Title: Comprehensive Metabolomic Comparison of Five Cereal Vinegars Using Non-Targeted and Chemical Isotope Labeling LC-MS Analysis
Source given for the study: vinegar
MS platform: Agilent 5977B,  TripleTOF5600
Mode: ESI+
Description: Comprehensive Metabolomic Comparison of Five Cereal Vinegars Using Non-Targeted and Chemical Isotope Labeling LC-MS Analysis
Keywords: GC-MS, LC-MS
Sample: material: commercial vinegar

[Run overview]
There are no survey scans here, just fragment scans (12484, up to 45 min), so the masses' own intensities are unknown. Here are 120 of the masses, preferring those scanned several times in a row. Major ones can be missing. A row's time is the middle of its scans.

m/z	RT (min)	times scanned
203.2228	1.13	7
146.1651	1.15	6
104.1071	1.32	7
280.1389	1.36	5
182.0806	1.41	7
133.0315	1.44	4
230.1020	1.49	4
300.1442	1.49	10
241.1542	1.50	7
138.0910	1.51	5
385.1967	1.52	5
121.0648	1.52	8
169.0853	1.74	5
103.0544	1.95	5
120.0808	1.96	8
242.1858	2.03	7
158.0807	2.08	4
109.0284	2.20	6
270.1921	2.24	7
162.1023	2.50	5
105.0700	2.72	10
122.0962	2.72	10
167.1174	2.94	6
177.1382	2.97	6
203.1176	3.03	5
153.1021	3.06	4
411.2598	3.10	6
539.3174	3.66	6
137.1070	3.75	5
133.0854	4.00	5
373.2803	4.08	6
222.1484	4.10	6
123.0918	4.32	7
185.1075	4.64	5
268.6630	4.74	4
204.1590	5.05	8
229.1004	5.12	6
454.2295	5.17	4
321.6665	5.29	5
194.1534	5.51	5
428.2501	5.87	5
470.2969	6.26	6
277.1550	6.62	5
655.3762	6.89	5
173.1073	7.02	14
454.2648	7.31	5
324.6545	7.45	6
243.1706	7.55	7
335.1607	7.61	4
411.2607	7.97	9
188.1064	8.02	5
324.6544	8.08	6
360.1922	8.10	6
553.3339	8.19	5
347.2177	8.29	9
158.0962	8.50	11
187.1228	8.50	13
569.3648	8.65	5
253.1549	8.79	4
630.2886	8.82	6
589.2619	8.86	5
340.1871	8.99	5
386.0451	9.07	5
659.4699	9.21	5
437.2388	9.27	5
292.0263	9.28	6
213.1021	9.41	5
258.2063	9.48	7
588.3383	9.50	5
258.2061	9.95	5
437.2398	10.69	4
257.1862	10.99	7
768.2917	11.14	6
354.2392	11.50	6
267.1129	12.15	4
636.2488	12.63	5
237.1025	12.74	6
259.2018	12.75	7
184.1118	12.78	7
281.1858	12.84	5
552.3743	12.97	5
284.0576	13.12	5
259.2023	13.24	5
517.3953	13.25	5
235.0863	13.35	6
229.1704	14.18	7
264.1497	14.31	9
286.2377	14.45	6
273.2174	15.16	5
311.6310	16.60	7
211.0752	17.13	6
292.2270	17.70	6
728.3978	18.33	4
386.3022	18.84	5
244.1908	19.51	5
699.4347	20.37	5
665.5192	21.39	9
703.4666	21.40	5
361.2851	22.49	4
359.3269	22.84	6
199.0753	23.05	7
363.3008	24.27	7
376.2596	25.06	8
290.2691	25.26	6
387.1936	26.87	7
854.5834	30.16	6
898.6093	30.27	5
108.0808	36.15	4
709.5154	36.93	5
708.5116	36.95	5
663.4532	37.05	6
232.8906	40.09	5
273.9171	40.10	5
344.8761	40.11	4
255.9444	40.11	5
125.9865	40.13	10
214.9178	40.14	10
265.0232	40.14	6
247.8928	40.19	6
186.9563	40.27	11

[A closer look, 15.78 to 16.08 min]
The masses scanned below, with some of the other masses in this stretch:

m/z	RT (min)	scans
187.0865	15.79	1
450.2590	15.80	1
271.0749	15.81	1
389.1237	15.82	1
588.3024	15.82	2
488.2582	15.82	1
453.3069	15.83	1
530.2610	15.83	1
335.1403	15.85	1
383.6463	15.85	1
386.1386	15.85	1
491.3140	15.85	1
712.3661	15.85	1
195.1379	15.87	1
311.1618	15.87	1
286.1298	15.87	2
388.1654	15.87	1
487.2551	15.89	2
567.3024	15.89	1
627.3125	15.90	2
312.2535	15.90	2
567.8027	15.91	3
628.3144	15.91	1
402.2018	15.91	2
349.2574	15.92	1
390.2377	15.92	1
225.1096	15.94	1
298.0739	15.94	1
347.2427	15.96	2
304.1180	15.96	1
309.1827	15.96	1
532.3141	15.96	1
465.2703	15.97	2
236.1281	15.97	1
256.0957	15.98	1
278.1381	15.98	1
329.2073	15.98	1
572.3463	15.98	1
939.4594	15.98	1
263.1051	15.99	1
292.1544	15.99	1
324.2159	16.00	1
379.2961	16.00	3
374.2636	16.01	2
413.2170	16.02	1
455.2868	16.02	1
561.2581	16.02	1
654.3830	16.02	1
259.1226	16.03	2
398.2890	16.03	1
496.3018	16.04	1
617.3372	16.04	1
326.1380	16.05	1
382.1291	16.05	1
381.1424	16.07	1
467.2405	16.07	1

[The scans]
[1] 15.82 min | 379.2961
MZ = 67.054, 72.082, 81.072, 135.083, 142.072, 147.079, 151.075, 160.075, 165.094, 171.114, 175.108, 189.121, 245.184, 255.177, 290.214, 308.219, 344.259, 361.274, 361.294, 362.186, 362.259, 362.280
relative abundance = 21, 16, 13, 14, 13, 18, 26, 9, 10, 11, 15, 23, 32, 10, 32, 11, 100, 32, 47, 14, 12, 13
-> Precursor loses H2O + NH3 to 344.259. By mass alone: 67.054 C5H7+.

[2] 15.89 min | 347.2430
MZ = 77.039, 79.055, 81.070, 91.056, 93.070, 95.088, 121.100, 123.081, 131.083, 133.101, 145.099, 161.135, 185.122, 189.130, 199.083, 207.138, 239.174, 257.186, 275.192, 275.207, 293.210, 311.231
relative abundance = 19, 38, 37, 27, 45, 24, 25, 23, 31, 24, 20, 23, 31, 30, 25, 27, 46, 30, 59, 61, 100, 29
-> Likely formula C18H34O6 ([M+H]+, ion C18H35O6+). Much of the strong signal is not assigned to this ion.

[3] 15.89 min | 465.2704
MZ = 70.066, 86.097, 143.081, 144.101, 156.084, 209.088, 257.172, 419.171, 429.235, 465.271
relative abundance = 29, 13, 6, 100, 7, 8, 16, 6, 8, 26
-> By mass alone: 86.097 C5H12N+, 70.066 C4H8N+. Often a marker: 70.066 (proline immonium); isomers are possible.

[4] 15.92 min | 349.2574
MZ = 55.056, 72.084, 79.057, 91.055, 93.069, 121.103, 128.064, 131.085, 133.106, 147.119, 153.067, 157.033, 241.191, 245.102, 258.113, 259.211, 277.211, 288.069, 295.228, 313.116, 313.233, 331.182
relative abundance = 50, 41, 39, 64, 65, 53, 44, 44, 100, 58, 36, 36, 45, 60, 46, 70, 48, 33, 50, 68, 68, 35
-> By mass alone: 131.085 C10H11+, 91.055 C7H7+. Often a marker: 91.055 (benzyl or tropylium); isomers are possible.

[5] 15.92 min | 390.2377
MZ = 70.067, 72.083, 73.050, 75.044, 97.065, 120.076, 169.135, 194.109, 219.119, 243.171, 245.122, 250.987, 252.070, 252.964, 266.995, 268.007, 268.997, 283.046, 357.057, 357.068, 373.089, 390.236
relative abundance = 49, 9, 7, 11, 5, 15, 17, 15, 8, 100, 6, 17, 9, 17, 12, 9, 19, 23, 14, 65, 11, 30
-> Best ion formula, uncertain: C21H32N3O4+.

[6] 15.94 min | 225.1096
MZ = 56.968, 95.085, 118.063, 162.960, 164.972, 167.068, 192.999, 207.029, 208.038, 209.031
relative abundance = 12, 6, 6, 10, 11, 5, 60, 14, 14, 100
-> Ion formula C10H18NaO4+; adduct and structure open. This ion alone may not settle the call. Much of the strong signal is not assigned to this ion.

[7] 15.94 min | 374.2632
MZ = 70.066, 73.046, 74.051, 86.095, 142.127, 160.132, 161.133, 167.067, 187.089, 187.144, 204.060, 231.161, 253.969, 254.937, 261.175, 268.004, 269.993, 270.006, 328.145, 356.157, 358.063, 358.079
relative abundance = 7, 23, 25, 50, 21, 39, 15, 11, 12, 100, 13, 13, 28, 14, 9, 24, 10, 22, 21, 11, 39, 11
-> Best ion formula, uncertain: C18H36N3O5+.

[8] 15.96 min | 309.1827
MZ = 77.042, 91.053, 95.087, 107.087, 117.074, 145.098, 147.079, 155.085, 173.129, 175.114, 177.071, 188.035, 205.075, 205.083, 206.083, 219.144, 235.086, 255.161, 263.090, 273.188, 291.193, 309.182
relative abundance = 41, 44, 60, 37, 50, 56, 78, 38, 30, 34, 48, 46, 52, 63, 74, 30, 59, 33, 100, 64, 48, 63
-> Best ion formula, uncertain: C14H30O5P+. The call may need more than this one scan. Much of the strong signal is not assigned to this ion.

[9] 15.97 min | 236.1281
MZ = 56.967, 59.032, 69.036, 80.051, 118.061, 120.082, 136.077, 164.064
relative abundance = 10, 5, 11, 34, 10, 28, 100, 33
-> Ion formula C13H18NO3+; adduct and structure open. This scan alone may not settle the call.

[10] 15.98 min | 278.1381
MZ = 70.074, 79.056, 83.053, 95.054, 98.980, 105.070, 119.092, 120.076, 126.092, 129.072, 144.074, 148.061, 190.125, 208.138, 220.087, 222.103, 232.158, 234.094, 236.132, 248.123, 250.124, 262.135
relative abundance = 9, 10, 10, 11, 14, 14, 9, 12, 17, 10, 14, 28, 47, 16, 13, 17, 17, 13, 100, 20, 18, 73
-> Best ion formula, uncertain: C15H20NO4+. Much of the strong signal is not assigned to this ion.

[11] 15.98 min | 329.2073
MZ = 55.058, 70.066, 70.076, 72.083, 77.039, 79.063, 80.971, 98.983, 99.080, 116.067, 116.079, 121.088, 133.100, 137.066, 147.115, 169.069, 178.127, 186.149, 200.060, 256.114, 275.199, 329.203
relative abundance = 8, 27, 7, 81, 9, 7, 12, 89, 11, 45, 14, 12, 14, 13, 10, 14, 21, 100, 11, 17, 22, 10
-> Best ion formula, uncertain: C16H29N2O5+.

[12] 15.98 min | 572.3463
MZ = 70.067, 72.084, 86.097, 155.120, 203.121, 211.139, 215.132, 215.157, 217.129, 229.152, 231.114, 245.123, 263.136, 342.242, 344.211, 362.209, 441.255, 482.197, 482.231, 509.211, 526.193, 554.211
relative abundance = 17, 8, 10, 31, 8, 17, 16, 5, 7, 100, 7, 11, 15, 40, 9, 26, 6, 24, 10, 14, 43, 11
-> Best ion formula, uncertain: C27H50N5O6S+. (p = 0.57).
Peak formulas, by exact mass:
  344.211: C15H30N5O2S+
  342.242: C22H32NO2+
  263.136: C9H19N4O5+
  231.114: C13H15N2O2+
  217.129: C8H17N4O3+
  215.157: C11H23N2S+
  215.132: C9H19N4S+
  211.139: C6H19N4O4+
  203.121: C9H19N2OS+
  86.097: C5H12N+

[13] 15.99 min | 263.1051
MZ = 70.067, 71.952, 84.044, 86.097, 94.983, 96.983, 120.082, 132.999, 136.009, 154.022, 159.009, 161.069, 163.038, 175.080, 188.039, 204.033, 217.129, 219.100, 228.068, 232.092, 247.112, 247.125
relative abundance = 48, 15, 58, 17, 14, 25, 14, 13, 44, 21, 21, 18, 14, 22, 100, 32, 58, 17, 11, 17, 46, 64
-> Precursor loses H2O + NH3 to 228.068, C3H9N to 204.033. By mass alone: 120.082 C8H10N+, 86.097 C5H12N+. Often a marker: 86.097 (leucine or isoleucine immonium); isomers are possible.

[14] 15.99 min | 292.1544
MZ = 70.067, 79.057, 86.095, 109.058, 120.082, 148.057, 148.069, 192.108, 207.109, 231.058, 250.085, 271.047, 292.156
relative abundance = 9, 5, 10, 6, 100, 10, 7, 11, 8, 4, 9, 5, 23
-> Best ion formula, uncertain: C16H22NO4+. (p = 0.67).
Peak formulas, by exact mass:
  292.156: C16H22NO4+ (precursor)
  120.082: C8H10N+
Ranked candidates for C16H23NO5 [M+H-H2O]+:
  11% Fulvine, CC1C(=O)OCC2=CCN3CCC(OC(=O)C(C)C1(C)O)C23
  89% other

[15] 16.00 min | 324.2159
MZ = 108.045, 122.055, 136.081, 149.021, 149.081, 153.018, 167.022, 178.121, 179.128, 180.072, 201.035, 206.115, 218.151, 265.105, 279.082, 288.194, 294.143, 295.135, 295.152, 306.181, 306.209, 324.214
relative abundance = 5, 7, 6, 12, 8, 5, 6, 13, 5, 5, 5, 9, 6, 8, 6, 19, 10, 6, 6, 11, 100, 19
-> Best ion formula, uncertain: C18H30NO4+.

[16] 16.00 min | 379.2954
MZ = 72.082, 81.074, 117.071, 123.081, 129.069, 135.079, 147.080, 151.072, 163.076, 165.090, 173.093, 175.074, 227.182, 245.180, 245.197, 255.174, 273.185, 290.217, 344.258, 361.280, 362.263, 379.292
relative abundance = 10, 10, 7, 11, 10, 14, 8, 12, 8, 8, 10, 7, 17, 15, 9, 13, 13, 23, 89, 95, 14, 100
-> Precursor loses H2O + NH3 to 344.258.

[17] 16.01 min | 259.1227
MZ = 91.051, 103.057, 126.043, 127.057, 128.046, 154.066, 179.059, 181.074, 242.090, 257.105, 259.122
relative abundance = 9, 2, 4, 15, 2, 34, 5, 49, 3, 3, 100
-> Ion formula C18H15N2+; adduct and structure open. This scan alone may not settle the call.

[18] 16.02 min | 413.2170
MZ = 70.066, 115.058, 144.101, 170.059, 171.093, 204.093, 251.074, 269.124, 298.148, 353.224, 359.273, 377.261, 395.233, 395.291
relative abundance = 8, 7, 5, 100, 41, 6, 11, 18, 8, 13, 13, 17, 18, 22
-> By mass alone: 70.066 C4H8N+. Tentative formulas, best first: C22H29N4O4+, score 0.09.

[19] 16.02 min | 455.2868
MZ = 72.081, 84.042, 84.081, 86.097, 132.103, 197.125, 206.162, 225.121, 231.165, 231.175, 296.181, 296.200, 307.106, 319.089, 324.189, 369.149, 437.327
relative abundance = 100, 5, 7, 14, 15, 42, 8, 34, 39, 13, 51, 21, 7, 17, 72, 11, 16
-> Likely formula C22H38N4O6 ([M+H]+, ion C22H39N4O6+). (p = 0.83).
Peak formulas, by exact mass:
  324.189: C16H26N3O4+
  296.200: C20H26NO+
  296.181: C11H26N3O6+
  231.175: C16H23O+
  197.125: C5H17N4O4+
  132.103: C6H14NO2+
  86.097: C5H12N+
  84.081: C5H10N+
  72.081: C4H10N+

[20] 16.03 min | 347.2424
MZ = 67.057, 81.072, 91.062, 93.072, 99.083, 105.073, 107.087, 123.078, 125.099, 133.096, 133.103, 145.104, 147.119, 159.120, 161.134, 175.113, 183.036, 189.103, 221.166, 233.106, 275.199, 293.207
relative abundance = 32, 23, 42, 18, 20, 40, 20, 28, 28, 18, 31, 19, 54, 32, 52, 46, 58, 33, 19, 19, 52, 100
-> Best ion formula, uncertain: C18H35O6+. This scan alone may not settle the call. Much of the strong signal is not assigned to this ion.

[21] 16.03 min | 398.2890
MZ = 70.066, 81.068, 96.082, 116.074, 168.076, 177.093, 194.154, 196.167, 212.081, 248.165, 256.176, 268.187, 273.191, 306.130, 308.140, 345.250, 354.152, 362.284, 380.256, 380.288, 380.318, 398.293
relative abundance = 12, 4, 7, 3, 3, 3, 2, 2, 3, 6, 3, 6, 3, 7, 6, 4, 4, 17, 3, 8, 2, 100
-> By mass alone: 96.082 C6H10N+, 70.066 C4H8N+. Often a marker: 70.066 (proline immonium); isomers are possible.

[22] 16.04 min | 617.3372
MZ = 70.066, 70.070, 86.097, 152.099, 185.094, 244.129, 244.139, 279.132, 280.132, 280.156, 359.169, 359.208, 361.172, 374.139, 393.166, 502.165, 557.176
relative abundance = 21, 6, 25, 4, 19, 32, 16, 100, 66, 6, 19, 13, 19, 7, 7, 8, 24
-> By mass alone: 86.097 C5H12N+, 70.066 C4H8N+. Often a marker: 86.097 (leucine or isoleucine immonium), 70.066 (proline immonium); isomers are possible.

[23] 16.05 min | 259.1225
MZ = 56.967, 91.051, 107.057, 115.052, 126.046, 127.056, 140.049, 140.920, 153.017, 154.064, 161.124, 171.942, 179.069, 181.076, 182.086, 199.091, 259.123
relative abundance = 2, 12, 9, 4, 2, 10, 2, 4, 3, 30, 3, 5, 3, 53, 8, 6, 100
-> Likely formula C18H14N2 ([M+H]+, ion C18H15N2+). This scan alone may not settle the call. (p = 0.87).
Peak formulas, by exact mass:
  259.123: C18H15N2+ (precursor)
  181.076: C12H9N2+ (loss of C6H6)
  154.064: C11H8N+
  140.049: C10H6N+
Ranked candidates for C18H14N2 [M+H]+:
  12% 1-benzyl-9H-pyrido[3,4-b]indole, c1ccc(Cc2nccc3c2[nH]c2ccccc23)cc1
  4% Marinoquinoline C, c1ccc(Cc2nc3ccccc3c3cc[nH]c23)cc1
  84% other

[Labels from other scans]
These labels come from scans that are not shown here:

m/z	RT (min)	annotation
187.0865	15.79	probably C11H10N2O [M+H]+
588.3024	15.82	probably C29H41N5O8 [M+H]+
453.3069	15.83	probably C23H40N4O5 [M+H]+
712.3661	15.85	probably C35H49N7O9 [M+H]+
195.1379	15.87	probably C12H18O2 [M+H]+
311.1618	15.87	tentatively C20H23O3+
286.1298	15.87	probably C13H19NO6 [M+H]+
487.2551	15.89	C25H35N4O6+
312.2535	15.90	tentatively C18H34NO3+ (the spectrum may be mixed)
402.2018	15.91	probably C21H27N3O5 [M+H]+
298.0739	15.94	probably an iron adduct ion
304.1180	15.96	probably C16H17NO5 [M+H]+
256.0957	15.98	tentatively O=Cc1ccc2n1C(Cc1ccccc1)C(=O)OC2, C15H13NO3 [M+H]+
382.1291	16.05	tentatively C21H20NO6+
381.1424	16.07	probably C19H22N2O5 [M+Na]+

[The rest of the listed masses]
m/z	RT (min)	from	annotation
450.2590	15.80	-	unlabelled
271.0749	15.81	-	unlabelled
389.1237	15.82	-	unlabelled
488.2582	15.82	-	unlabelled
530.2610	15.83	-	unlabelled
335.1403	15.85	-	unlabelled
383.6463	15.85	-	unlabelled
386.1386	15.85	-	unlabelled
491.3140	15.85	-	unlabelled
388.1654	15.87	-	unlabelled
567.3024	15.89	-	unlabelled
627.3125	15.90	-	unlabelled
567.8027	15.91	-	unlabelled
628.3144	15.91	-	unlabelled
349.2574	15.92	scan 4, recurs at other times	unlabelled (perhaps background, or a peak's tail)
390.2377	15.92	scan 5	tentatively C21H32N3O4+
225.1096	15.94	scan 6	probably C10H18NaO4+ (the spectrum may be mixed)
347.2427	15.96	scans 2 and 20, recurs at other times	probably C18H34O6 [M+H]+ (the spectrum may be mixed) (perhaps background, or a peak's tail)
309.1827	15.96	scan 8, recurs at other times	tentatively C14H30O5P+ (the spectrum may be mixed) (perhaps background, or a peak's tail)
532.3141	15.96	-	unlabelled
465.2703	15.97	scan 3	unlabelled
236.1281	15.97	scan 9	probably C13H18NO3+
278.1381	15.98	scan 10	tentatively C15H20NO4+ (the spectrum may be mixed)
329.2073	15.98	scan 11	tentatively C16H29N2O5+
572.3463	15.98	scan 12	tentatively C27H50N5O6S+
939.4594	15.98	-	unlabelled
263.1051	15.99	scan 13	unlabelled
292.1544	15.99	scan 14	tentatively C16H22NO4+
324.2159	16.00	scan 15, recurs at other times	tentatively C18H30NO4+ (perhaps background, or a peak's tail)
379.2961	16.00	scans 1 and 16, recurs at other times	unlabelled (perhaps background, or a peak's tail)
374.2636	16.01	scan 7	tentatively C18H36N3O5+
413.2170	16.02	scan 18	unlabelled
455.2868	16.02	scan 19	probably C22H38N4O6 [M+H]+
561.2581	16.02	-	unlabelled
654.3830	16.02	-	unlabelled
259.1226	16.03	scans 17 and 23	probably C18H14N2 [M+H]+
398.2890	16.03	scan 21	unlabelled
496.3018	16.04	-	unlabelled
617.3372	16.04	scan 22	unlabelled
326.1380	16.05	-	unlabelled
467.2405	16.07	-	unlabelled